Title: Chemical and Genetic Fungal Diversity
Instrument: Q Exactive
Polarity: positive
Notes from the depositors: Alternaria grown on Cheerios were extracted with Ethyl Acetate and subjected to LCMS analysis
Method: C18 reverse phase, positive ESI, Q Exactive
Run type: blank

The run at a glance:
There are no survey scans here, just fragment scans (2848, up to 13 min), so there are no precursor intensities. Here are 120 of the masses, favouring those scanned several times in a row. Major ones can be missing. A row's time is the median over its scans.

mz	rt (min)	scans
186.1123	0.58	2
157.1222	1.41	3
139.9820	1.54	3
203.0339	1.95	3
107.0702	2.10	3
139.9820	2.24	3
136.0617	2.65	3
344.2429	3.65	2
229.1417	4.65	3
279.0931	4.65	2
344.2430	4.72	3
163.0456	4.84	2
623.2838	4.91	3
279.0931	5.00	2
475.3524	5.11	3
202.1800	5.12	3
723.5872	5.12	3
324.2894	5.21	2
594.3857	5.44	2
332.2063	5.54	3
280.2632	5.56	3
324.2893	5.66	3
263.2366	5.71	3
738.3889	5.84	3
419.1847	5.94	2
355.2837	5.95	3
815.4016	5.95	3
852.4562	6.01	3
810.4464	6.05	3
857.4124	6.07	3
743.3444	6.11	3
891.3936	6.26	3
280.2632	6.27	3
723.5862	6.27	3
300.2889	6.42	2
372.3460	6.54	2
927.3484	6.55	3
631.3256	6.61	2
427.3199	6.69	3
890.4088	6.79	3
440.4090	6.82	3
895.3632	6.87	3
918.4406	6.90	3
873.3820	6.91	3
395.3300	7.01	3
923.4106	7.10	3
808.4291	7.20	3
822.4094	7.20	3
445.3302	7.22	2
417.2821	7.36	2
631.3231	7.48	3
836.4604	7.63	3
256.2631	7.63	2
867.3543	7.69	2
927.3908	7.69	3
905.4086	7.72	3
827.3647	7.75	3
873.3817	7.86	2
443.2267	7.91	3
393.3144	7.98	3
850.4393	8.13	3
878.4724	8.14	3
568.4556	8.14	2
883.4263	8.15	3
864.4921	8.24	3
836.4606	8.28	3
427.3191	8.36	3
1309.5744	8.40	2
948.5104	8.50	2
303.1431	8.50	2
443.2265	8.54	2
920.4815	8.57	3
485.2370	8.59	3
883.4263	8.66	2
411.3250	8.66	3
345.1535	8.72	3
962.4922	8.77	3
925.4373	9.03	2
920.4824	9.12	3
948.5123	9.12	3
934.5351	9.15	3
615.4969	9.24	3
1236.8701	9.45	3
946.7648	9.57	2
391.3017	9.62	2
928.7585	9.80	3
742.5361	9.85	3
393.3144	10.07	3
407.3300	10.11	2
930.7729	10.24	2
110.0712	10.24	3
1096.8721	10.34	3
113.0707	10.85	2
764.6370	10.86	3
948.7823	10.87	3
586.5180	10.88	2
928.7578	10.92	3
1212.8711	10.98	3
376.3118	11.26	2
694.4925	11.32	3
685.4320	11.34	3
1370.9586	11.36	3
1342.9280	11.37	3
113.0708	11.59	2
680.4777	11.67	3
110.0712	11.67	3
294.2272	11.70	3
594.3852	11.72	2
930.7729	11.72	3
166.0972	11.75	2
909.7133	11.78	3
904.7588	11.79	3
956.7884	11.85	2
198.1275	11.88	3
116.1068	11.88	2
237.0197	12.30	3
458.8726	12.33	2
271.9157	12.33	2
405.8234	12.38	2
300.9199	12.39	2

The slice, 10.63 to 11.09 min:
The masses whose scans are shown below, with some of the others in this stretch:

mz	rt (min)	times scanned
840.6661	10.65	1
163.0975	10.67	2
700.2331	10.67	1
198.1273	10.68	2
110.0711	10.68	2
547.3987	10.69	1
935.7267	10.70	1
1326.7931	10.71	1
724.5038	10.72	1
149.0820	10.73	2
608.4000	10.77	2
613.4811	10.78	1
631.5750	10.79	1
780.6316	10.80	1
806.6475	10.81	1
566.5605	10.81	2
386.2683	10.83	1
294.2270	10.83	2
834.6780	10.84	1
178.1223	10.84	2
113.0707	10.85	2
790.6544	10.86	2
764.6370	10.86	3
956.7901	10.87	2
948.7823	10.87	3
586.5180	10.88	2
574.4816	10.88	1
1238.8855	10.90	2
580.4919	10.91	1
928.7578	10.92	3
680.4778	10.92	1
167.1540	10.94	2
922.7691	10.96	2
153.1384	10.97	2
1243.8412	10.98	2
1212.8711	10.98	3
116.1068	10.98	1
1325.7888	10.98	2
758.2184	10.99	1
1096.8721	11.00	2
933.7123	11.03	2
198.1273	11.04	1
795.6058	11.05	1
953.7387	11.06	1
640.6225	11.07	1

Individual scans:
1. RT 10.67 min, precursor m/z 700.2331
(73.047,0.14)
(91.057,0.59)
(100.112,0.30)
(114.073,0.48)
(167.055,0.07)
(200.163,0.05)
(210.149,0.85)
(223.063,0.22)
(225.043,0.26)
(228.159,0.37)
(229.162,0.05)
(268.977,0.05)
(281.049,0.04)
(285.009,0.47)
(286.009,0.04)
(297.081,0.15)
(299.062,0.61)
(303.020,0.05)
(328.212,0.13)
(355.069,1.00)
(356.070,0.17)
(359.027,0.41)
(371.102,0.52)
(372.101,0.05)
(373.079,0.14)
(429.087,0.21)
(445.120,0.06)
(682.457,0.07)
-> Reads as siloxane background ion. (p = 0.95)

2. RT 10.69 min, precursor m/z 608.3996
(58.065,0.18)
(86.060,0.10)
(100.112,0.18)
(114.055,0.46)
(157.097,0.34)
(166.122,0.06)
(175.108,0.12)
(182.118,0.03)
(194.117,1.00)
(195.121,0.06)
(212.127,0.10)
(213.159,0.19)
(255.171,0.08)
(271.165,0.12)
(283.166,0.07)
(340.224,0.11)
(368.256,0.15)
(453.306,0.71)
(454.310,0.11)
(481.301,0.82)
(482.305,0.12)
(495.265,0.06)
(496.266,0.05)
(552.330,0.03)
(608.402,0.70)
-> Ion C31H54N5O7+, likely [M+H]+ of C31H53N5O7; structure open. (p = 1.00).
Peak assignments: 58.065: C3H8N+ | 86.060: C4H8NO+ | 100.112: C6H14N+ | 114.055: C5H8NO2+ | 157.097: C7H13N2O2+ | 166.122: C10H16NO+ | 175.108: C7H15N2O3+ | 194.117: C11H16NO2+ | 212.127: C11H18NO3+ | 213.159: C11H21N2O2+ | 255.171: C13H23N2O3+ | 271.165: C13H23N2O4+ | 453.306: C23H41N4O5+ | 481.301: C24H41N4O6+ | 608.402: C31H54N5O7+ (precursor)
Structure candidates for C31H53N5O7 [M+H]+, most likely first: CCC(C)C1NC(=O)C2CCCN2C(=O)C(C(C)CC)OC(=O)CCNC(=O)C(C)N(C)C(=O)C(C(C)CC)N(C)C1=O, p=7% | CCC(C)C1N=C(O)C2CCCN2C(=O)C(CC(C)C)OC(=O)CCN=C(O)C(C)N(C)C(=O)C(C(C)CC)N(C)C1=O, p=6% | not listed, p=87%

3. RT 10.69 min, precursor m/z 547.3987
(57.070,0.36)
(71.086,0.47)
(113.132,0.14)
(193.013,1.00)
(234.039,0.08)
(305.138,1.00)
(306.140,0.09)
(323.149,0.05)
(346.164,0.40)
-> Ion C33H55O6+, likely [M+H]+ of C33H54O6; structure open. (p = 0.98).
Peak assignments: 57.070: C4H9+ | 71.086: C5H11+ | 113.132: C8H17+ | 193.013: C9H5O5+ | 305.138: C17H21O5+ | 323.149: C17H23O6+

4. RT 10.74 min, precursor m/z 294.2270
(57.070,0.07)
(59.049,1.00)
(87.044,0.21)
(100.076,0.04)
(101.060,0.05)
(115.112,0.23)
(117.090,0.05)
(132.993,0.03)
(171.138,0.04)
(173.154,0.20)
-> Ion formula C14H32NO5+; adduct and structure open. (p = 1.00).
Peak assignments: 57.070: C4H9+ | 59.049: C3H7O+ | 87.044: C4H7O2+ | 101.060: C5H9O2+ | 115.112: C7H15O+ | 117.090: C6H13O2+ | 173.154: C10H21O2+

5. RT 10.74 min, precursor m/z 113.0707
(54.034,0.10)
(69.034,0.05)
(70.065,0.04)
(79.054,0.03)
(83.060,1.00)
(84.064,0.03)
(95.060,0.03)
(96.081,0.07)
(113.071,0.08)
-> Ion C5H9N2O+, likely [M+H]+ of C5H8N2O; structure open. (p = 0.92).
Peak assignments: 54.034: C3H4N+ (C2H5NO lost) | 69.034: C4H5O+ (CH4N2 lost) | 70.065: C4H8N+ (HNCO lost) | 83.060: C4H7N2+ (CH2O lost) | 113.071: C5H9N2O+ (precursor)
Structure candidates for C5H8N2O [M+H]+, most likely first: 2H-pyrimidin-1-ylmethanol, OCN1C=CC=NC1, p=28% | not listed, p=72%

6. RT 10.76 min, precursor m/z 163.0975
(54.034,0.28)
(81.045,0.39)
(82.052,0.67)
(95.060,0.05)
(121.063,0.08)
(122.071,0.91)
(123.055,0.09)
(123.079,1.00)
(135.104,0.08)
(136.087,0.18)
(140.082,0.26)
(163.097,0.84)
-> Ion formula C8H11N4+; adduct and structure open. (p = 1.00).
Peak assignments: 54.034: C3H4N+ | 81.045: C4H5N2+ (C4H6N2 lost) | 95.060: C5H7N2+ (C3H4N2 lost) | 122.071: C6H8N3+ (C2H3N lost) | 123.079: C6H9N3+• | 136.087: C7H10N3+ (HCN lost) | 163.097: C8H11N4+ (precursor)

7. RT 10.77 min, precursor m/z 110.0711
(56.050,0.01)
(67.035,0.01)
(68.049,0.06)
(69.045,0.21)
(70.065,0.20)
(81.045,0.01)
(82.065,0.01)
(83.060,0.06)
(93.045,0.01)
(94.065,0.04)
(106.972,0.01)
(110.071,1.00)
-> Ion formula C5H8N3+; adduct and structure open. (p = 1.00).
Peak assignments: 56.050: C3H6N+ (C2H2N2 lost) | 68.049: C4H6N+ (CH2N2 lost) | 69.045: C3H5N2+ (C2H3N lost) | 70.065: C4H8N+ (CN2 lost) | 81.045: C4H5N2+ (CH3N lost) | 83.060: C4H7N2+ (HCN lost) | 93.045: C5H5N2+ (NH3 lost) | 110.071: C5H8N3+ (precursor)

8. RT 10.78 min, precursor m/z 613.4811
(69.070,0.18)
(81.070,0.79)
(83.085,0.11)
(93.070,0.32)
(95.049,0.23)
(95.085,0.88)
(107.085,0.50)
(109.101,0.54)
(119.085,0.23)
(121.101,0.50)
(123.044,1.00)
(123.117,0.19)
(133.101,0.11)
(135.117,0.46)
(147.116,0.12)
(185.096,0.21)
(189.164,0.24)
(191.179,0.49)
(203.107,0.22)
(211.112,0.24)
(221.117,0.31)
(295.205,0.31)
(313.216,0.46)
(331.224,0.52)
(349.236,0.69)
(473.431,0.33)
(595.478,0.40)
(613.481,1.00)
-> Tentative composition C37H66NaO5+. This ion alone may not settle the call. (p = 0.66).
Peak assignments: 69.070: C5H9+ | 81.070: C6H9+ | 83.085: C6H11+ | 93.070: C7H9+ | 95.049: C6H7O+ | 95.085: C7H11+ | 107.085: C8H11+ | 109.101: C8H13+ | 119.085: C9H11+ | 121.101: C9H13+ | 123.044: C7H7O2+ | 123.117: C9H15+ | 133.101: C10H13+ | 135.117: C10H15+ | 147.116: C11H15+ | 185.096: C13H13O+ | 189.164: C14H21+ | 191.179: C14H23+ | 203.107: C13H15O2+ | 211.112: C15H15O+ | 221.117: C13H17O3+ | 295.205: C21H27O+ | 313.216: C21H29O2+ | 331.224: C19H32NaO3+ | 349.236: C21H33O4+ | 473.431: C30H58NaO2+ | 613.481: C37H66NaO5+ (precursor)

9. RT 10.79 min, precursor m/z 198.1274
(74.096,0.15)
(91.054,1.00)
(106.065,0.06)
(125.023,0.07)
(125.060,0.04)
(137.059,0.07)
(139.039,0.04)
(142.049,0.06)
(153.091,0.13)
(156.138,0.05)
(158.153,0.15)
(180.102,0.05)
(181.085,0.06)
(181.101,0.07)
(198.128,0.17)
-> Ion formula C14H16N+; adduct and structure open. (p = 1.00). Likely class: Benzene and substituted derivatives.
Peak assignments: 91.054: C7H7+ | 106.065: C7H8N+ (C7H8 lost) | 181.101: C14H13+ (NH3 lost) | 198.128: C14H16N+ (precursor)

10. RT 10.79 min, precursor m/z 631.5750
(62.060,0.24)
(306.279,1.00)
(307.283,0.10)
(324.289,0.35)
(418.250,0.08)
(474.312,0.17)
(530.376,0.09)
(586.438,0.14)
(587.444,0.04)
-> Low-mass fragments fit 62.060 C2H8NO+. Tentative formulas, best first: C40H75N2O3+ 0.19.

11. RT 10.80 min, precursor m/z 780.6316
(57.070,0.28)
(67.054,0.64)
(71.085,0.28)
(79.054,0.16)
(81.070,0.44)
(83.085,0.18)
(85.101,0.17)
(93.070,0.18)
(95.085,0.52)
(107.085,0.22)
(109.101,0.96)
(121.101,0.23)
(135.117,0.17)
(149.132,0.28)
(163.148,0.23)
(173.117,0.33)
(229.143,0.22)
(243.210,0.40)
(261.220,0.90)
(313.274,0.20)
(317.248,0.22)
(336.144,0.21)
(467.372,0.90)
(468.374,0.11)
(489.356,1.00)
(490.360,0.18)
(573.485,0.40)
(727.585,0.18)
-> Tentative composition C46H86NO8+. (p = 0.71).
Peak assignments: 57.070: C4H9+ | 67.054: C5H7+ | 71.085: C5H11+ | 79.054: C6H7+ | 81.070: C6H9+ | 83.085: C6H11+ | 85.101: C6H13+ | 93.070: C7H9+ | 95.085: C7H11+ | 107.085: C8H11+ | 109.101: C8H13+ | 121.101: C9H13+ | 135.117: C10H15+ | 149.132: C11H17+ | 163.148: C12H19+ | 173.117: C9H17O3+ | 229.143: C12H21O4+ | 243.210: C18H27+ | 261.220: C18H29O+ | 313.274: C19H37O3+ | 317.248: C21H33O2+ | 336.144: C17H22NO6+ | 467.372: C28H51O5+ | 573.485: C37H65O4+ | 727.585: C46H79O6+ (2 H2O + NH3 lost)

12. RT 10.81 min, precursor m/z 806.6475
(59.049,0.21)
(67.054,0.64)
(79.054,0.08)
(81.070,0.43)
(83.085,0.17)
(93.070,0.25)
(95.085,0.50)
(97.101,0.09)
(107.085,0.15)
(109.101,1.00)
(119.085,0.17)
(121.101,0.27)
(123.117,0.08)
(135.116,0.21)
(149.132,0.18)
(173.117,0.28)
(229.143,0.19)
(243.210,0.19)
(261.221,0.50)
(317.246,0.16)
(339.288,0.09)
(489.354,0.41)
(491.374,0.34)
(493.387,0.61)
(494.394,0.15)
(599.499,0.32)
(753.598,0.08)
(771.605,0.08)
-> Tentative composition C48H88NO8+.
Peak assignments: 59.049: C3H7O+ | 67.054: C5H7+ | 79.054: C6H7+ | 81.070: C6H9+ | 83.085: C6H11+ | 93.070: C7H9+ | 95.085: C7H11+ | 97.101: C7H13+ | 107.085: C8H11+ | 109.101: C8H13+ | 119.085: C9H11+ | 121.101: C9H13+ | 123.117: C9H15+ | 135.116: C10H15+ | 149.132: C11H17+ | 173.117: C9H17O3+ | 229.143: C12H21O4+ | 243.210: C18H27+ | 261.221: C18H29O+ | 317.246: C21H33O2+ | 339.288: C21H39O3+ | 491.374: C30H51O5+ | 493.387: C30H53O5+

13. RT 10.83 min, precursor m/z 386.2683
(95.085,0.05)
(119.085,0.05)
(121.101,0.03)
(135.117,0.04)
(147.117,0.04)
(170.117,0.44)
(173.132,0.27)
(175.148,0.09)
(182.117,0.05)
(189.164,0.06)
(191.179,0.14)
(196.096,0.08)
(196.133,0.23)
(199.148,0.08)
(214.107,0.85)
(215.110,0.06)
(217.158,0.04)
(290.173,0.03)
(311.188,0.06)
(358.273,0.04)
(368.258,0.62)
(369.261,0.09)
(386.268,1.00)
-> Ion C24H36NO3+, likely [M+H]+ of C24H35NO3; structure open. (p = 0.92).
Peak assignments: 95.085: C7H11+ | 119.085: C9H11+ | 135.117: C10H15+ | 147.117: C11H15+ | 170.117: C9H16NO2+ | 173.132: C13H17+ | 175.148: C13H19+ | 182.117: C10H16NO2+ | 189.164: C14H21+ | 191.179: C14H23+ | 196.096: C10H14NO3+ | 196.133: C11H18NO2+ | 199.148: C15H19+ | 217.158: C15H21O+ | 358.273: C23H36NO2+ (CO lost) | 368.258: C24H34NO2+ (H2O lost) | 386.268: C24H36NO3+ (precursor)

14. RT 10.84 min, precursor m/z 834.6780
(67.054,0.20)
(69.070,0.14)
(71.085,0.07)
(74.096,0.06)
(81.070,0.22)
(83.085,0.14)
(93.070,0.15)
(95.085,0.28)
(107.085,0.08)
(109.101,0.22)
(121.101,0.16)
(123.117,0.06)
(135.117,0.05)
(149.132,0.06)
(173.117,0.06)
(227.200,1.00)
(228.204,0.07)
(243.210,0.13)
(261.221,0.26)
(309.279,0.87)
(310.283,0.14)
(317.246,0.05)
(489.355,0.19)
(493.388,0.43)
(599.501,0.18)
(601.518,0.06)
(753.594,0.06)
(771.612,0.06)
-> Low-mass fragments fit 173.117 C9H17O3+, 149.132 C11H17+, 135.117 C10H15+, 123.117 C9H15+, 121.101 C9H13+, 109.101 C8H13+, 107.085 C8H11+, 95.085 C7H11+, 93.070 C7H9+, 83.085 C6H11+, 81.070 C6H9+, 74.096 C4H12N+, 71.085 C5H11+, 69.070 C5H9+, 67.054 C5H7+.

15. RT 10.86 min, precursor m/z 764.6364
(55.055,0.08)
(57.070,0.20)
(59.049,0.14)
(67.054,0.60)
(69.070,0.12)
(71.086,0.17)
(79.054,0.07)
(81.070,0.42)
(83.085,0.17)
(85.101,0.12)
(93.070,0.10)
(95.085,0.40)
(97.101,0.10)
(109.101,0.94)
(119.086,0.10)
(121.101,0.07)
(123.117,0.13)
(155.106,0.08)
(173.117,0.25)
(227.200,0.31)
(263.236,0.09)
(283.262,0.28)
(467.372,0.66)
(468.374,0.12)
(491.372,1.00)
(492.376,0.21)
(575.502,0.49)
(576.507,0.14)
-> Tentative composition C46H86NO7+.
Peak assignments: 55.055: C4H7+ | 57.070: C4H9+ | 59.049: C3H7O+ | 67.054: C5H7+ | 69.070: C5H9+ | 71.086: C5H11+ | 79.054: C6H7+ | 81.070: C6H9+ | 83.085: C6H11+ | 85.101: C6H13+ | 93.070: C7H9+ | 95.085: C7H11+ | 97.101: C7H13+ | 109.101: C8H13+ | 119.086: C9H11+ | 121.101: C9H13+ | 123.117: C9H15+ | 155.106: C9H15O2+ | 173.117: C9H17O3+ | 227.200: C14H27O2+ | 263.236: C18H31O+ | 283.262: C18H35O2+ | 467.372: C28H51O5+ | 491.372: C30H51O5+ | 575.502: C37H67O4+

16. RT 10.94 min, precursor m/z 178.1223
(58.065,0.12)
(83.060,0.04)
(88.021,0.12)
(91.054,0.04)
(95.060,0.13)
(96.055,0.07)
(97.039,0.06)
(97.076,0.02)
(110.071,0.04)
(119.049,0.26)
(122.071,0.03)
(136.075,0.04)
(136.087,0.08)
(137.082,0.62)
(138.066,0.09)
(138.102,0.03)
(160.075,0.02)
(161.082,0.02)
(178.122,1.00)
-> Tentative composition C11H16NO+.

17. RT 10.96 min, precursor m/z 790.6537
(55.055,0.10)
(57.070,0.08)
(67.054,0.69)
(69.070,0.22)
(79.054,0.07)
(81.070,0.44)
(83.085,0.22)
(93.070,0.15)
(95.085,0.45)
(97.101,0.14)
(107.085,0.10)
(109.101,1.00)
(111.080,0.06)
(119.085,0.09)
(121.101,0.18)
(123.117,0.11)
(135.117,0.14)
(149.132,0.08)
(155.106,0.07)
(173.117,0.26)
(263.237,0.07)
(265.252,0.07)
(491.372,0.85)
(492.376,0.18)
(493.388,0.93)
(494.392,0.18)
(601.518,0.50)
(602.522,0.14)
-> Ion C48H88NO7+, likely [M+NH4]+ of C48H84O7; structure open. (p = 0.96).
Peak assignments: 55.055: C4H7+ | 57.070: C4H9+ | 67.054: C5H7+ | 69.070: C5H9+ | 79.054: C6H7+ | 81.070: C6H9+ | 83.085: C6H11+ | 93.070: C7H9+ | 95.085: C7H11+ | 97.101: C7H13+ | 107.085: C8H11+ | 109.101: C8H13+ | 111.080: C7H11O+ | 119.085: C9H11+ | 121.101: C9H13+ | 123.117: C9H15+ | 135.117: C10H15+ | 149.132: C11H17+ | 155.106: C9H15O2+ | 173.117: C9H17O3+ | 263.237: C18H31O+ | 265.252: C18H33O+ | 491.372: C30H51O5+ | 493.388: C30H53O5+ | 601.518: C39H69O4+

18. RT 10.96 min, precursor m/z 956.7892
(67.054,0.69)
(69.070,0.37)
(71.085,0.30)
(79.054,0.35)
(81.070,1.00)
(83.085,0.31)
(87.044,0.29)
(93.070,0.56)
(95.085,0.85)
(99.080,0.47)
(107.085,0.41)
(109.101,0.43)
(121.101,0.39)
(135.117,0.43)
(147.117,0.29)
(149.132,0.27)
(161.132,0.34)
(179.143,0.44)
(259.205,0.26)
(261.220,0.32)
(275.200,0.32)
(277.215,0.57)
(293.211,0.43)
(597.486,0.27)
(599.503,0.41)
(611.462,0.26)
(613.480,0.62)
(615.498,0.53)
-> Tentative composition C57H107NNaO8+. This ion alone may not settle the call. (p = 0.88).
Peak assignments: 67.054: C5H7+ | 69.070: C5H9+ | 71.085: C5H11+ | 79.054: C6H7+ | 81.070: C6H9+ | 83.085: C6H11+ | 87.044: C4H7O2+ | 93.070: C7H9+ | 95.085: C7H11+ | 99.080: C6H11O+ | 107.085: C8H11+ | 109.101: C8H13+ | 121.101: C9H13+ | 135.117: C10H15+ | 147.117: C11H15+ | 149.132: C11H17+ | 161.132: C12H17+ | 179.143: C12H19O+ | 259.205: C18H27O+ | 261.220: C18H29O+ | 275.200: C18H27O2+ | 277.215: C18H29O2+ | 293.211: C18H29O3+ | 597.486: C37H66NaO4+ | 611.462: C37H64NaO5+ | 613.480: C37H66NaO5+ | 615.498: C39H67O5+

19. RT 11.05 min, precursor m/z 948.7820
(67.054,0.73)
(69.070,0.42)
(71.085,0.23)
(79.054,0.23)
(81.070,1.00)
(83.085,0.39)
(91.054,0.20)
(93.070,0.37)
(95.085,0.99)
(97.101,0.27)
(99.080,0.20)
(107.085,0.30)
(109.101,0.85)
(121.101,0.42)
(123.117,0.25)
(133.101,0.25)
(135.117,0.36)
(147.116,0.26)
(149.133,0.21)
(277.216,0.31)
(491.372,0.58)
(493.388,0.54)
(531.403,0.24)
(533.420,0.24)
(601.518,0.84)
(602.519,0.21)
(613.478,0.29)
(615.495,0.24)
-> Tentative composition C57H106NO9+.
Peak assignments: 67.054: C5H7+ | 69.070: C5H9+ | 71.085: C5H11+ | 79.054: C6H7+ | 81.070: C6H9+ | 83.085: C6H11+ | 91.054: C7H7+ | 93.070: C7H9+ | 95.085: C7H11+ | 97.101: C7H13+ | 99.080: C6H11O+ | 107.085: C8H11+ | 109.101: C8H13+ | 121.101: C9H13+ | 123.117: C9H15+ | 133.101: C10H13+ | 135.117: C10H15+ | 147.116: C11H15+ | 149.133: C11H17+ | 277.216: C18H29O2+ | 491.372: C30H51O5+ | 493.388: C30H53O5+ | 531.403: C33H55O5+ | 533.420: C33H57O5+ | 601.518: C39H69O4+

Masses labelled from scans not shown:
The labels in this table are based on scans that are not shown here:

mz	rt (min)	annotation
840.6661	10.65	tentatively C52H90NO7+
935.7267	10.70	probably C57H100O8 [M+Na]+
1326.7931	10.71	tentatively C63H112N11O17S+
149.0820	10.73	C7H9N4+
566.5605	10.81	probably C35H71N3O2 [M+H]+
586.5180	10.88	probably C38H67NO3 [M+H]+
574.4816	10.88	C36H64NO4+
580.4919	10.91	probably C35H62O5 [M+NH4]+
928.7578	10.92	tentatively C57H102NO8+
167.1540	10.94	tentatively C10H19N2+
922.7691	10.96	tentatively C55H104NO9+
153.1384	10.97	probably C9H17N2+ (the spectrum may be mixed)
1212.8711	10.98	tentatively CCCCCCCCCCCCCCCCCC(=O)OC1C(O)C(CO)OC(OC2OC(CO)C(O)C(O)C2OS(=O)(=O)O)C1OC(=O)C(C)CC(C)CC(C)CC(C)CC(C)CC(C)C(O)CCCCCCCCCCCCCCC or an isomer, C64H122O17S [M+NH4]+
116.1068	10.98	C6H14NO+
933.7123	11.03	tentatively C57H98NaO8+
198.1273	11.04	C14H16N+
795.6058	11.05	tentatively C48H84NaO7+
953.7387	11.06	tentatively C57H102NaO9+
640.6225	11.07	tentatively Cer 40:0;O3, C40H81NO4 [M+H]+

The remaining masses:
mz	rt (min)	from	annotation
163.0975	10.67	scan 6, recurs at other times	C8H11N4+ (perhaps background, or a peak's tail)
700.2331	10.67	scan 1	probably a siloxane background ion
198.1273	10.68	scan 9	C14H16N+
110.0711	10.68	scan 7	C5H8N3+
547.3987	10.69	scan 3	probably C33H54O6 [M+H]+
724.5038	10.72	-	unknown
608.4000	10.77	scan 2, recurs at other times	probably C31H53N5O7 [M+H]+ (perhaps background, or a peak's tail)
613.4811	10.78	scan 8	tentatively C37H66NaO5+
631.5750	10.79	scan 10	unknown
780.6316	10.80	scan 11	tentatively C46H86NO8+
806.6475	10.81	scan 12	tentatively C48H88NO8+
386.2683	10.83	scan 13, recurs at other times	probably C24H35NO3 [M+H]+ (perhaps background, or a peak's tail)
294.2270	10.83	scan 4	C14H32NO5+
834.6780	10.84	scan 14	unknown
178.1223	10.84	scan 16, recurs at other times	tentatively C11H16NO+ (perhaps background, or a peak's tail)
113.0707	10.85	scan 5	probably C5H8N2O [M+H]+
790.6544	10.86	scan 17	probably C48H84O7 [M+NH4]+
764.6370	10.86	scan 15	tentatively C46H86NO7+
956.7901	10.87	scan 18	tentatively C57H107NNaO8+
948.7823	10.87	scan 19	tentatively C57H106NO9+
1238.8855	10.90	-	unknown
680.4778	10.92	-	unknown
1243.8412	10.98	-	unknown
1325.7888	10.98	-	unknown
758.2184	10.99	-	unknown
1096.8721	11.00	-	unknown